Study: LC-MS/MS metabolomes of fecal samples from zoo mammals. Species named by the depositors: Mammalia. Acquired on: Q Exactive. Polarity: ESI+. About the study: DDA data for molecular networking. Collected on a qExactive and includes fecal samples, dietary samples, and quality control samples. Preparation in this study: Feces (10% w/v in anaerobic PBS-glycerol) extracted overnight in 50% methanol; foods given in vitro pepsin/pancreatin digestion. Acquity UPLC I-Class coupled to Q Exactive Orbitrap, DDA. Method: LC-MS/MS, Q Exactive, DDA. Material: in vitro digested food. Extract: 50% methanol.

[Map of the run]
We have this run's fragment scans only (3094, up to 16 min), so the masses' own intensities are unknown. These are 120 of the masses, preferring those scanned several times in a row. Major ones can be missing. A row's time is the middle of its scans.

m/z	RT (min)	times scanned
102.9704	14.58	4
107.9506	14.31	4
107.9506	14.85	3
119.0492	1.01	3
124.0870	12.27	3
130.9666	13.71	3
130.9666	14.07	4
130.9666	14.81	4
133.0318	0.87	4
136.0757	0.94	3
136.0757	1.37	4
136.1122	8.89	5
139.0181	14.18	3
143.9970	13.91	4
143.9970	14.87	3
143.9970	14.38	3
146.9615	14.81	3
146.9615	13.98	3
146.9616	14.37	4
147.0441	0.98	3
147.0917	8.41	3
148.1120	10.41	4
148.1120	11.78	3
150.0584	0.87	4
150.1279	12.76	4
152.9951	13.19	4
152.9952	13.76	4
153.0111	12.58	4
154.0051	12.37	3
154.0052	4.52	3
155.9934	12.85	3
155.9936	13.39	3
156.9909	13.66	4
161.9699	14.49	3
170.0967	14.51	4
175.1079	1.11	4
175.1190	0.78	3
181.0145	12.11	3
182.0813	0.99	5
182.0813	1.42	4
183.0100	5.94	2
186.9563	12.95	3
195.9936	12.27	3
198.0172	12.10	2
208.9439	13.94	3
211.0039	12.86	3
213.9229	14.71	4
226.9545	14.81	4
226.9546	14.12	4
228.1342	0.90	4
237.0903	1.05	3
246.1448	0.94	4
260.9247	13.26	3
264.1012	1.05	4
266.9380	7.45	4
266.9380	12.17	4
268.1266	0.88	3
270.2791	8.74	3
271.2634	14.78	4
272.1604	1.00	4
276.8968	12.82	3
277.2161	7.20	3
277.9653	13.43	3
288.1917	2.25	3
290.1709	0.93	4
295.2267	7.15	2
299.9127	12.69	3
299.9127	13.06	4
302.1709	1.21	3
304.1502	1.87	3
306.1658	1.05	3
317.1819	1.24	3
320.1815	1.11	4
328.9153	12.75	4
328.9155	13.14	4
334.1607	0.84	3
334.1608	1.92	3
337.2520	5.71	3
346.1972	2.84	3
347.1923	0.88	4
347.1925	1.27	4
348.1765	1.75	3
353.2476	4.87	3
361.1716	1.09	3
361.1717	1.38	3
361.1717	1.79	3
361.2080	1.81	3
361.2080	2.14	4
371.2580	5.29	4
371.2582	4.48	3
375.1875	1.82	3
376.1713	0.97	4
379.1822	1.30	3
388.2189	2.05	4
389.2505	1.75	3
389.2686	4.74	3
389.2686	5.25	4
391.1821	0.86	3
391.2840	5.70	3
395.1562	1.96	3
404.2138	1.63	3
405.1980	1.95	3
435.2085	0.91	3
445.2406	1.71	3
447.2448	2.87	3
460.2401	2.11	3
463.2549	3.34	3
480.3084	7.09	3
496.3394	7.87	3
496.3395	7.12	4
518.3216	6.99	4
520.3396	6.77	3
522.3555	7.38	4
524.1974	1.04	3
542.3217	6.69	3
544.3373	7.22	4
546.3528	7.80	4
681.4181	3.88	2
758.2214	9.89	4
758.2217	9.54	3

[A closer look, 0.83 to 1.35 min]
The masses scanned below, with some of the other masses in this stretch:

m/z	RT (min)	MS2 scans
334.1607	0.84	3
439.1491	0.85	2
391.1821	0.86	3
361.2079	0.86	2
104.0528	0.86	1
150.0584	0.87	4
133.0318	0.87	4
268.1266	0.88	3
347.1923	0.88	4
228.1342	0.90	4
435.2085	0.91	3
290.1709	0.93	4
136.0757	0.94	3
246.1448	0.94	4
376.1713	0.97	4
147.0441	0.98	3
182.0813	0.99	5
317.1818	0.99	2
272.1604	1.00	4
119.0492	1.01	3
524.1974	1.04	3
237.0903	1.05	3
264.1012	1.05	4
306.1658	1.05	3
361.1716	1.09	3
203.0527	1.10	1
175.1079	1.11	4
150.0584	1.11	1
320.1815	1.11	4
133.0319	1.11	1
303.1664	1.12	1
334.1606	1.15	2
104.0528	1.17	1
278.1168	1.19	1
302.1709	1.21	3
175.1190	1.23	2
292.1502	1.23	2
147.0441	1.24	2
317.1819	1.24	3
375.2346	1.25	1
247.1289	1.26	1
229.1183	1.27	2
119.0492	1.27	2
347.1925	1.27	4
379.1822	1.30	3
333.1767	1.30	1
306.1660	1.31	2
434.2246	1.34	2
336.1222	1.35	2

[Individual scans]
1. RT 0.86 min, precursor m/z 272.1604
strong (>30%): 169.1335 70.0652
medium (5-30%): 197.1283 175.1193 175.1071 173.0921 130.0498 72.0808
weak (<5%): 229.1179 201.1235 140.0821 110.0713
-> Likely Pro-Val-Gly, CC(C)C(NC(=O)C1CCCN1)C(=O)NCC(=O)O or a close isomer (C12H21N3O4, [M+H]+). Confidence 0.78. Class: Carboxylic acids and derivatives.
Peaks:
70.0652: C4H8N+
72.0808: C4H10N+
110.0713: C5H8N3+ loss of C7H14O4
130.0498: C5H8NO3+ loss of C7H14N2O
169.1335: C9H17N2O+ loss of C3H5NO3
173.0921: C7H13N2O3+ loss of C5H9NO
175.1071: C7H15N2O3+ loss of C5H7NO
197.1283: C10H17N2O2+ loss of C2H5NO2
201.1235: C9H17N2O3+ loss of C3H5NO

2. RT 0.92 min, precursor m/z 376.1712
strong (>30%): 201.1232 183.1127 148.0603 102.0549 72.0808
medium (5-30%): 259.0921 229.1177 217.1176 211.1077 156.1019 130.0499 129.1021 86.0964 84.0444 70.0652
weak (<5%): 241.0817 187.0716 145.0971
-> [M+H]+ of C15H25N3O8; a weak lead is Glu-Val-Glu, CC(C)C(NC(=O)C(N)CCC(=O)O)C(=O)NC(CCC(=O)O)C(=O)O or something close to it. Confidence 0.64. Class: Polypeptides.
Peaks:
70.0652: C4H8N+
72.0808: C4H10N+
84.0444: C4H6NO+
86.0964: C5H12N+
102.0549: C4H8NO2+
129.1021: C6H13N2O+
130.0499: C5H8NO3+
145.0971: C6H13N2O2+
148.0603: C5H10NO4+
156.1019: C8H14NO2+
183.1127: C9H15N2O2+ loss of C6H11NO6
187.0716: C7H11N2O4+ loss of C8H15NO4
201.1232: C9H17N2O3+ loss of C6H9NO5
211.1077: C10H15N2O3+ loss of C5H11NO5
217.1176: C9H17N2O4+ loss of C6H9NO4
229.1177: C10H17N2O4+ loss of C5H9NO4
241.0817: C10H13N2O5+ loss of C5H13NO3
259.0921: C10H15N2O6+ loss of C5H11NO2

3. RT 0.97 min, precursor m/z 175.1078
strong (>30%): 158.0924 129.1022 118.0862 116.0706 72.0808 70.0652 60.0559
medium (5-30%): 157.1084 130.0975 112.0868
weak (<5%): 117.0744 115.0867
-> [M+H]+ of C7H14N2O3; a weak lead is Gly-Val, CC(C)C(NC(=O)CN)C(=O)O or something close to it. Confidence 0.50. Class: Carboxylic acids and derivatives.
Peaks:
70.0652: C4H8N+ loss of C3H7NO3
72.0808: C4H10N+ loss of C3H5NO3
116.0706: C5H10NO2+ loss of C2H5NO
118.0862: C5H12NO2+ loss of C2H3NO
129.1022: C6H13N2O+ loss of CH2O2

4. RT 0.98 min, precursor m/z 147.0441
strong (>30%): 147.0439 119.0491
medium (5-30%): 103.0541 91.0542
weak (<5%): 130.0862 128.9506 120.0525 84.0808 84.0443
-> Composition C9H7O2+; not identified further. May be an in-source fragment. Confidence 1.00.
Peaks:
91.0542: C7H7+ loss of C2O2
103.0541: C8H7+ loss of CO2
119.0491: C8H7O+ loss of CO
147.0439: precursor

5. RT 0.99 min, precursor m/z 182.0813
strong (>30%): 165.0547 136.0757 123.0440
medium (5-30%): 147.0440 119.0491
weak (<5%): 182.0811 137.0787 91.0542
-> Level 2: Tyrosine | C9H11NO3 | [M+H]+ | NC(Cc1ccc(O)cc1)C(=O)O. Belongs to Organic acids and derivatives > Carboxylic acids and derivatives.
Peaks:
91.0542: C7H7+ loss of C2H5NO3
119.0491: C8H7O+ loss of CH5NO2
123.0440: C7H7O2+ loss of C2H5NO
136.0757: C8H10NO+ loss of CH2O2
147.0440: C9H7O2+ loss of H2O + NH3
165.0547: C9H9O3+ loss of NH3
182.0811: precursor

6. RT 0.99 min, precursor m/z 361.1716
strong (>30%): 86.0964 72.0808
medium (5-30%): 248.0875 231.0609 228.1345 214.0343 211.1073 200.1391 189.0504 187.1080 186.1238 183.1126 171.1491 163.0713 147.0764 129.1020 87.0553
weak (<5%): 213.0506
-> Ion C14H25N4O7+, likely [M+H]+ of C14H24N4O7; structure open. Confidence 0.96. Class: Polypeptides.
Peaks:
72.0808: C4H10N+
86.0964: C5H12N+
87.0553: C3H7N2O+
129.1020: C6H13N2O+
147.0764: C5H11N2O3+
163.0713: C5H11N2O4+ loss of C9H14N2O3
171.1491: C9H19N2O+ loss of C5H6N2O6
183.1126: C9H15N2O2+ loss of C5H10N2O5
186.1238: C8H16N3O2+ loss of C6H9NO5
187.1080: C8H15N2O3+ loss of C6H10N2O4
189.0504: C6H9N2O5+ loss of C8H16N2O2
200.1391: C9H18N3O2+ loss of C5H7NO5
211.1073: C10H15N2O3+ loss of C4H10N2O4
213.0506: C8H9N2O5+ loss of C6H16N2O2
214.0343: C8H8NO6+ loss of C6H17N3O
228.1345: C10H18N3O3+ loss of C4H7NO4
231.0609: C8H11N2O6+ loss of C6H14N2O
248.0875: C8H14N3O6+ loss of C6H11NO
Possible structures for C14H24N4O7 [M+H]+ (probability):
Leu-Asn-Asp, CC(C)CC(N)C(=O)NC(CC(N)=O)C(=O)NC(CC(=O)O)C(=O)O (11%)
Ile-Asn-Asp, CCC(C)C(N)C(=O)NC(CC(N)=O)C(=O)NC(CC(=O)O)C(=O)O (6%)
not listed (83%)

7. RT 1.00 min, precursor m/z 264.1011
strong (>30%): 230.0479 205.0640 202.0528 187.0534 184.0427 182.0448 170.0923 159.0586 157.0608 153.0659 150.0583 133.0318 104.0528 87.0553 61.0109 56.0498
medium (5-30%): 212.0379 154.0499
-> Ion C9H18N3O4S+, likely [M+H]+ of C9H17N3O4S; structure open. Confidence 1.00. Class: Carboxylic acids and derivatives.
Peaks:
56.0498: C3H6N+
61.0109: C2H5S+
87.0553: C3H7N2O+ loss of C6H11NO3S
104.0528: C4H10NS+ loss of C5H8N2O4
133.0318: C5H9O2S+ loss of C4H9N3O2
150.0583: C5H12NO2S+ loss of C4H6N2O2
153.0659: C7H9N2O2+
154.0499: C7H8NO3+
157.0608: C6H9N2O3+ loss of C3H9NOS
159.0586: C6H11N2OS+ loss of C3H7NO3
170.0923: C7H12N3O2+ loss of C2H6O2S
184.0427: C8H10NO2S+
187.0534: C7H11N2O2S+ loss of C2H7NO2
202.0528: C8H12NO3S+ loss of CH6N2O
205.0640: C7H13N2O3S+ loss of C2H5NO
Possible structures for C9H17N3O4S [M+H]+ (probability):
Asn-Met, CSCCC(NC(=O)C(N)CC(N)=O)C(=O)O (47%)
not listed (53%)

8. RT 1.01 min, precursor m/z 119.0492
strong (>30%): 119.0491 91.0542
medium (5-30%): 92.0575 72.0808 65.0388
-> Composition C8H7O+; not identified further. Confidence 1.00.
Peaks:
65.0388: C5H5+ loss of C3H2O
91.0542: C7H7+ loss of CO
119.0491: precursor

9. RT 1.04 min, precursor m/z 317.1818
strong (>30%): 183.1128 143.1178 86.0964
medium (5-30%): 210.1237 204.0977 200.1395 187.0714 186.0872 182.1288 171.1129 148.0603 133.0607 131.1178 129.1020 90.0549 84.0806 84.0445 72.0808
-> Ion C13H25N4O5+, likely [M+H]+ of C13H24N4O5; structure open. Confidence 0.94.
Peaks:
72.0808: C4H10N+
84.0445: C4H6NO+
84.0806: C5H10N+
86.0964: C5H12N+
90.0549: C3H8NO2+
129.1020: C6H13N2O+ loss of C7H12N2O4
131.1178: C6H15N2O+ loss of C7H10N2O4
133.0607: C4H9N2O3+ loss of C9H16N2O2
143.1178: C7H15N2O+ loss of C6H10N2O4
148.0603: C5H10NO4+ loss of C8H15N3O
171.1129: C8H15N2O2+ loss of C5H10N2O3
182.1288: C9H16N3O+ loss of C4H9NO4
183.1128: C9H15N2O2+ loss of C4H10N2O3
186.0872: C7H12N3O3+ loss of C6H13NO2
187.0714: C7H11N2O4+ loss of C6H14N2O
200.1395: C9H18N3O2+ loss of C4H7NO3
204.0977: C7H14N3O4+ loss of C6H11NO
210.1237: C10H16N3O2+ loss of C3H9NO3

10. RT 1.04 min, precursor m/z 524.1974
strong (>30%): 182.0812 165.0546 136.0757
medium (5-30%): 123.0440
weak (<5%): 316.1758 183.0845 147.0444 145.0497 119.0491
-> The ion is best explained as C21H34NO14+.
Peaks:
123.0440: C7H7O2+
145.0497: C6H9O4+
147.0444: C9H7O2+
165.0546: C9H9O3+
182.0812: C9H12NO3+

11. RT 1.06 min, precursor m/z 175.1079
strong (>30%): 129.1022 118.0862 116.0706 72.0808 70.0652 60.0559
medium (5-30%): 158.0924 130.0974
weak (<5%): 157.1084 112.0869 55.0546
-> [M+H]+ of C7H14N2O3. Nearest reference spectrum Gly-Val, CC(C)C(NC(=O)CN)C(=O)O; the fit is partial, so an isomer is as likely. Belongs to Organic acids and derivatives / Carboxylic acids and derivatives.
Peaks:
55.0546: C4H7+ loss of C3H8N2O3
70.0652: C4H8N+ loss of C3H7NO3
72.0808: C4H10N+ loss of C3H5NO3
116.0706: C5H10NO2+ loss of C2H5NO
118.0862: C5H12NO2+ loss of C2H3NO
129.1022: C6H13N2O+ loss of CH2O2

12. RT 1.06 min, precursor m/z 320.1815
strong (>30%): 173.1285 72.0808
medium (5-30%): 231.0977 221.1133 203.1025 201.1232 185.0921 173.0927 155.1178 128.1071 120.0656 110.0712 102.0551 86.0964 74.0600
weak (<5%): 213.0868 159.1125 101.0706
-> Ion C13H26N3O6+, likely [M+H]+ of C13H25N3O6; structure open. Confidence 0.99. Class: Polypeptides.
Peaks:
72.0808: C4H10N+
74.0600: C3H8NO+
86.0964: C5H12N+
101.0706: C4H9N2O+
102.0551: C4H8NO2+
110.0712: C5H8N3+
120.0656: C4H10NO3+
128.1071: C7H14NO+ loss of C6H12N2O5
155.1178: C8H15N2O+ loss of C5H11NO5
159.1125: C7H15N2O2+ loss of C6H11NO4
173.0927: C7H13N2O3+ loss of C6H13NO3
173.1285: C8H17N2O2+ loss of C5H9NO4
185.0921: C8H13N2O3+ loss of C5H13NO3
201.1232: C9H17N2O3+ loss of C4H9NO3
203.1025: C8H15N2O4+ loss of C5H11NO2
221.1133: C8H17N2O5+ loss of C5H9NO
231.0977: C9H15N2O5+ loss of C4H11NO
Possible structures for C13H25N3O6 [M+H]+ (probability):
Val-Thr-Thr, CC(C)C(N)C(=O)NC(C(=O)NC(C(=O)O)C(C)O)C(C)O (48%)
not listed (52%)

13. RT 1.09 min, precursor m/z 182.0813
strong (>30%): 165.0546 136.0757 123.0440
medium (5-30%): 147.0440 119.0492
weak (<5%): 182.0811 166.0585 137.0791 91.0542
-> Tyrosine, C9H11NO3, [M+H]+, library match (level 2). SMILES NC(Cc1ccc(O)cc1)C(=O)O. Compound class: Carboxylic acids and derivatives.
Peaks:
91.0542: C7H7+ loss of C2H5NO3
119.0492: C8H7O+ loss of CH5NO2
123.0440: C7H7O2+ loss of C2H5NO
136.0757: C8H10NO+ loss of CH2O2
147.0440: C9H7O2+ loss of H2O + NH3
165.0546: C9H9O3+ loss of NH3
182.0811: precursor

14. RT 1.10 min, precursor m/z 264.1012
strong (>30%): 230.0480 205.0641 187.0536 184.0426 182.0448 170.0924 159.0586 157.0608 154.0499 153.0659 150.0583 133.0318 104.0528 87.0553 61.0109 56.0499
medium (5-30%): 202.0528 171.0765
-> Ion C9H18N3O4S+, likely [M+H]+ of C9H17N3O4S; structure open. Confidence 1.00. Class: Carboxylic acids and derivatives.
Peaks:
56.0499: C3H6N+
61.0109: C2H5S+
87.0553: C3H7N2O+ loss of C6H11NO3S
104.0528: C4H10NS+ loss of C5H8N2O4
133.0318: C5H9O2S+ loss of C4H9N3O2
150.0583: C5H12NO2S+ loss of C4H6N2O2
153.0659: C7H9N2O2+
154.0499: C7H8NO3+
157.0608: C6H9N2O3+ loss of C3H9NOS
159.0586: C6H11N2OS+ loss of C3H7NO3
170.0924: C7H12N3O2+ loss of C2H6O2S
171.0765: C7H11N2O3+ loss of C2H7NOS
184.0426: C8H10NO2S+
187.0536: C7H11N2O2S+ loss of C2H7NO2
202.0528: C8H12NO3S+ loss of CH6N2O
205.0641: C7H13N2O3S+ loss of C2H5NO
Possible structures for C9H17N3O4S [M+H]+ (probability):
Asn-Met, CSCCC(NC(=O)C(N)CC(N)=O)C(=O)O (47%)
not listed (53%)

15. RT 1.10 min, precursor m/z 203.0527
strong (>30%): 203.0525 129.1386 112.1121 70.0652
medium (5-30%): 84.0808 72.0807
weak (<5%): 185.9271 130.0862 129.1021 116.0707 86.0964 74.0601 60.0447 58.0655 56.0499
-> No annotation.

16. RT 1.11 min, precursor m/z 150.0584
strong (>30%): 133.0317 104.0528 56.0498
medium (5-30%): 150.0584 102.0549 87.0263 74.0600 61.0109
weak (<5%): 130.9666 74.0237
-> [M+H]+, C5H11NO2S, CSCCC(N)C(=O)O, Methionine [level 2]. Compound class: Organic acids and derivatives > Carboxylic acids and derivatives.
Peaks:
56.0498: C3H6N+ loss of C2H6O2S
61.0109: C2H5S+ loss of C3H7NO2
74.0237: C2H4NO2+ loss of C3H8S
74.0600: C3H8NO+ loss of C2H4OS
87.0263: C4H7S+ loss of CH5NO2
102.0549: C4H8NO2+ loss of CH4S
104.0528: C4H10NS+ loss of CH2O2
133.0317: C5H9O2S+ loss of NH3
150.0584: precursor

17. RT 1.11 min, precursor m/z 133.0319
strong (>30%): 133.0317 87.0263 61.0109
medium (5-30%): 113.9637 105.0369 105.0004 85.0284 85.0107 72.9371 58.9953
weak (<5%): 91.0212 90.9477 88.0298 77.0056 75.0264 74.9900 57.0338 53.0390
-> Comes out with scan 16, and together they fit one molecule, C5H11NO2S, as [M+H]+ there and [M+H-NH3]+ here. So this ion is probably C5H9O2S+.
Peaks:
57.0338: C3H5O+ loss of C2H4OS
58.9953: C2H3S+ loss of C3H6O2
61.0109: C2H5S+ loss of C3H4O2
75.0264: C3H7S+ loss of C2H2O2
85.0107: C4H5S+ loss of CH4O2
85.0284: C4H5O2+ loss of CH4S
87.0263: C4H7S+ loss of CH2O2
105.0004: C3H5O2S+ loss of C2H4
105.0369: C4H9OS+ loss of CO
133.0317: precursor
Possible structures for C5H8O2S [M+H]+ (probability):
3-methylsulfanyloxolan-2-one, CSC1CCOC1=O (42%)
not listed (58%)

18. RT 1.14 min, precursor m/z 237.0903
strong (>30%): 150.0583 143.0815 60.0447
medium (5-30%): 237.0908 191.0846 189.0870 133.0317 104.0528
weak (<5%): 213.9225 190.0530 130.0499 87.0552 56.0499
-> [M+H]+ of C8H16N2O4S; a weak lead is Serylmethionine, CSCCC(NC(=O)C(N)CO)C(=O)O or something close to it. Confidence 0.62. Class: Carboxylic acids and derivatives.
Peaks:
56.0499: C3H6N+ loss of C5H11NO4S
60.0447: C2H6NO+ loss of C6H11NO3S
104.0528: C4H10NS+ loss of C4H7NO4
133.0317: C5H9O2S+ loss of C3H8N2O2
143.0815: C6H11N2O2+ loss of C2H6O2S
150.0583: C5H12NO2S+ loss of C3H5NO2
189.0870: C7H13N2O4+ loss of CH4S
190.0530: C7H12NO3S+ loss of CH5NO
191.0846: C7H15N2O2S+ loss of CH2O2
237.0908: precursor

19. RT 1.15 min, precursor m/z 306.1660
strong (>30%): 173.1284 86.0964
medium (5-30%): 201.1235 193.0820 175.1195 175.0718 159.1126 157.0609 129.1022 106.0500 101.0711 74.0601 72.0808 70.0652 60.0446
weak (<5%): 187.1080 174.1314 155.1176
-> Ion C12H24N3O6+, likely [M+H]+ of C12H23N3O6; structure open. Confidence 0.98. Class: Polypeptides.
Peaks:
60.0446: C2H6NO+
70.0652: C4H8N+
72.0808: C4H10N+
74.0601: C3H8NO+
86.0964: C5H12N+
101.0711: C4H9N2O+
106.0500: C3H8NO3+
129.1022: C6H13N2O+ loss of C6H11NO5
155.1176: C8H15N2O+ loss of C4H9NO5
157.0609: C6H9N2O3+ loss of C6H15NO3
159.1126: C7H15N2O2+ loss of C5H9NO4
173.1284: C8H17N2O2+ loss of C4H7NO4
175.0718: C6H11N2O4+ loss of C6H13NO2
193.0820: C6H13N2O5+ loss of C6H11NO
201.1235: C9H17N2O3+ loss of C3H7NO3
Possible structures for C12H23N3O6 [M+H]+ (probability):
Leu-Ser-Ser, CC(C)CC(N)C(=O)NC(CO)C(=O)NC(CO)C(=O)O (39%)
Ile-Ser-Ser, CCC(C)C(N)C(=O)NC(CO)C(=O)NC(CO)C(=O)O (8%)
not listed (53%)

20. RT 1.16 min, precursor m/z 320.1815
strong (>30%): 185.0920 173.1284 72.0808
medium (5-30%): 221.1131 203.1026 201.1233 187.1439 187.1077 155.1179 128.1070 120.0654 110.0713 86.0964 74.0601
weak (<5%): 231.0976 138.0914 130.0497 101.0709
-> Ion C13H26N3O6+, likely [M+H]+ of C13H25N3O6; structure open. Confidence 1.00. Class: Polypeptides.
Peaks:
72.0808: C4H10N+
74.0601: C3H8NO+
86.0964: C5H12N+
101.0709: C4H9N2O+
110.0713: C5H8N3+
120.0654: C4H10NO3+
128.1070: C7H14NO+ loss of C6H12N2O5
155.1179: C8H15N2O+ loss of C5H11NO5
173.1284: C8H17N2O2+ loss of C5H9NO4
185.0920: C8H13N2O3+ loss of C5H13NO3
187.1077: C8H15N2O3+ loss of C5H11NO3
187.1439: C9H19N2O2+ loss of C4H7NO4
201.1233: C9H17N2O3+ loss of C4H9NO3
203.1026: C8H15N2O4+ loss of C5H11NO2
221.1131: C8H17N2O5+ loss of C5H9NO
Possible structures for C13H25N3O6 [M+H]+ (probability):
Val-Thr-Thr, CC(C)C(N)C(=O)NC(C(=O)NC(C(=O)O)C(C)O)C(C)O (48%)
not listed (52%)

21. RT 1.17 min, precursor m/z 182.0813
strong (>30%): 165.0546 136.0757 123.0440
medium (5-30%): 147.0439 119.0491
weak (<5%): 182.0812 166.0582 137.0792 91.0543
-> C9H11NO3, seen as [M+H]+. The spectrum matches Tyrosine, NC(Cc1ccc(O)cc1)C(=O)O (MSI level 2). (Organic acids and derivatives / Carboxylic acids and derivatives).
Peaks:
91.0543: C7H7+ loss of C2H5NO3
119.0491: C8H7O+ loss of CH5NO2
123.0440: C7H7O2+ loss of C2H5NO
136.0757: C8H10NO+ loss of CH2O2
147.0439: C9H7O2+ loss of H2O + NH3
165.0546: C9H9O3+ loss of NH3
182.0812: precursor

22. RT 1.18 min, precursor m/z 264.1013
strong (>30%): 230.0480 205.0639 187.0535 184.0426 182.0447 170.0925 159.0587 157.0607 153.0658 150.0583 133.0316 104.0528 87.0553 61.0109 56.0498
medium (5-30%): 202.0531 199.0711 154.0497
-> Ion C9H18N3O4S+, likely [M+H]+ of C9H17N3O4S; structure open. Confidence 1.00. Class: Carboxylic acids and derivatives.
Peaks:
56.0498: C3H6N+
61.0109: C2H5S+
87.0553: C3H7N2O+ loss of C6H11NO3S
104.0528: C4H10NS+ loss of C5H8N2O4
133.0316: C5H9O2S+ loss of C4H9N3O2
150.0583: C5H12NO2S+ loss of C4H6N2O2
153.0658: C7H9N2O2+
154.0497: C7H8NO3+
157.0607: C6H9N2O3+ loss of C3H9NOS
159.0587: C6H11N2OS+ loss of C3H7NO3
170.0925: C7H12N3O2+ loss of C2H6O2S
184.0426: C8H10NO2S+
187.0535: C7H11N2O2S+ loss of C2H7NO2
199.0711: C8H11N2O4+
202.0531: C8H12NO3S+ loss of CH6N2O
205.0639: C7H13N2O3S+ loss of C2H5NO
Possible structures for C9H17N3O4S [M+H]+ (probability):
Asn-Met, CSCCC(NC(=O)C(N)CC(N)=O)C(=O)O (47%)
not listed (53%)

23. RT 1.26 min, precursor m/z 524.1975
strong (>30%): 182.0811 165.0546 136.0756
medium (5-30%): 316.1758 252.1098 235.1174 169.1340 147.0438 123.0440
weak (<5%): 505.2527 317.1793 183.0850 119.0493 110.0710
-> Fragments with one fitting formula: 169.1340 C9H17N2O+, 136.0756 C8H10NO+, 123.0440 C7H7O2+. Commonly read as 136.0756 (tyrosine immonium), though other structures fit.

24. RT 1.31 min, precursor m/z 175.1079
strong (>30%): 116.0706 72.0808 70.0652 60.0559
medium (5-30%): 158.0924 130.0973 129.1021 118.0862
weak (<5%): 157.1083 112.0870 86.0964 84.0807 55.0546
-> Ion C7H15N2O3+, likely [M+H]+ of C7H14N2O3; structure open. Confidence 0.98. Class: Carboxylic acids and derivatives.
Peaks:
70.0652: C4H8N+ loss of C3H7NO3
72.0808: C4H10N+ loss of C3H5NO3
116.0706: C5H10NO2+ loss of C2H5NO
118.0862: C5H12NO2+ loss of C2H3NO
129.1021: C6H13N2O+ loss of CH2O2
Possible structures for C7H14N2O3 [M+H]+ (probability):
Gly-Val, CC(C)C(NC(=O)CN)C(=O)O (50%)
not listed (50%)

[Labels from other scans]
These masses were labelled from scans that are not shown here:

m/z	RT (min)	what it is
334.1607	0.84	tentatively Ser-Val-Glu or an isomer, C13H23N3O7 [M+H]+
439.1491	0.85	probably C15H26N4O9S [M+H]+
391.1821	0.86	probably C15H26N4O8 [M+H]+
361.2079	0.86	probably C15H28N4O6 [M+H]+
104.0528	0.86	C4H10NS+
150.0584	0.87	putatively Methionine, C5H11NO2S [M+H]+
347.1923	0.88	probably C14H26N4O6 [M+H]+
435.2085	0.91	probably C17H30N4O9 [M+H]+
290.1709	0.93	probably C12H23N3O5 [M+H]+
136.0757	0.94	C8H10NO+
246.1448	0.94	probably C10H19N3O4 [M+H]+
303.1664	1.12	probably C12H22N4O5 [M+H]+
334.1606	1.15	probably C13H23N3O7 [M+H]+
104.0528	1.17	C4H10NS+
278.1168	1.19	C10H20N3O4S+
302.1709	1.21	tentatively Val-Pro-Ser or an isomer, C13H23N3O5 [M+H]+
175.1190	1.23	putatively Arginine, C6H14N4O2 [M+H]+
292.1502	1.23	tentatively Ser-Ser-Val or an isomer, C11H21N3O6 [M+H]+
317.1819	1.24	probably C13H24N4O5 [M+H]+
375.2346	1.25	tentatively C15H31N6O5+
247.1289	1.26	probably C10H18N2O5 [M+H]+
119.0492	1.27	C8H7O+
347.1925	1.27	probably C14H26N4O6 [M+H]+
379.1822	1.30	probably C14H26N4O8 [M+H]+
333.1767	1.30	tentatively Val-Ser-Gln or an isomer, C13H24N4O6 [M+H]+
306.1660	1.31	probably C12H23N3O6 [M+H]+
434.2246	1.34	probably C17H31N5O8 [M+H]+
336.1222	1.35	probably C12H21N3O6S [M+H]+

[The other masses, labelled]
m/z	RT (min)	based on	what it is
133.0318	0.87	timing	probably [M+H-NH3]+ of the molecule that gives 150.0584 (putatively Methionine)
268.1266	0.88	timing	probably [M+Na]+ of the molecule that gives 246.1448 (C10H19N3O4)
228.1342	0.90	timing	probably [M+H-H2O]+ of the molecule that gives 246.1448 (C10H19N3O4)
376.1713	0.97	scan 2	tentatively Glu-Val-Glu or an isomer, C15H25N3O8 [M+H]+
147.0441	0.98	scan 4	C9H7O2+
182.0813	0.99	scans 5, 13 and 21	putatively Tyrosine, C9H11NO3 [M+H]+
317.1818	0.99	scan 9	probably C13H24N4O5 [M+H]+
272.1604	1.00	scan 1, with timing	likely Pro-Val-Gly or an isomer, C12H21N3O4 [M+H]+, though it may just be [M+H-H2O]+ of the molecule that gives 290.1709 (C12H23N3O5)
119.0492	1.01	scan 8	C8H7O+
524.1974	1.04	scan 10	C21H34NO14+
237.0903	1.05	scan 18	tentatively Serylmethionine or an isomer, C8H16N2O4S [M+H]+
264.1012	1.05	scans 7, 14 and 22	probably C9H17N3O4S [M+H]+
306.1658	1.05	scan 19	probably C12H23N3O6 [M+H]+
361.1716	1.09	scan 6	probably C14H24N4O7 [M+H]+
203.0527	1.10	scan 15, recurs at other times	not assigned (perhaps background, or a peak's tail)
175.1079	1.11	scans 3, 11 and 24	tentatively Gly-Val or an isomer, C7H14N2O3 [M+H]+
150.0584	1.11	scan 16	putatively Methionine, C5H11NO2S [M+H]+
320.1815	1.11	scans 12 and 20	probably C13H25N3O6 [M+H]+
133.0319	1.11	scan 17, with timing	probably [M+H-NH3]+ of the molecule that gives 150.0584 (putatively Methionine)
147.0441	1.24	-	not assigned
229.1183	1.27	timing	probably [M+H-H2O]+ of the molecule that gives 247.1289 (C10H18N2O5)

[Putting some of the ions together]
- At 0.87 min, 2 masses probably come from one molecule, putatively Methionine (C5H11NO2S): 150.0584 [M+H]+ and 133.0318 [M+H-NH3]+.
- At 0.94 min, 3 masses probably come from one molecule, C10H19N3O4: 246.1448 [M+H]+, 268.1266 [M+Na]+ and 228.1342 [M+H-H2O]+.
- At 1.11 min, 2 masses probably come from one molecule, putatively Methionine (C5H11NO2S): 150.0584 [M+H]+ and 133.0319 [M+H-NH3]+.
- At 1.26 min, 2 masses probably come from one molecule, C10H18N2O5: 247.1289 [M+H]+ and 229.1183 [M+H-H2O]+.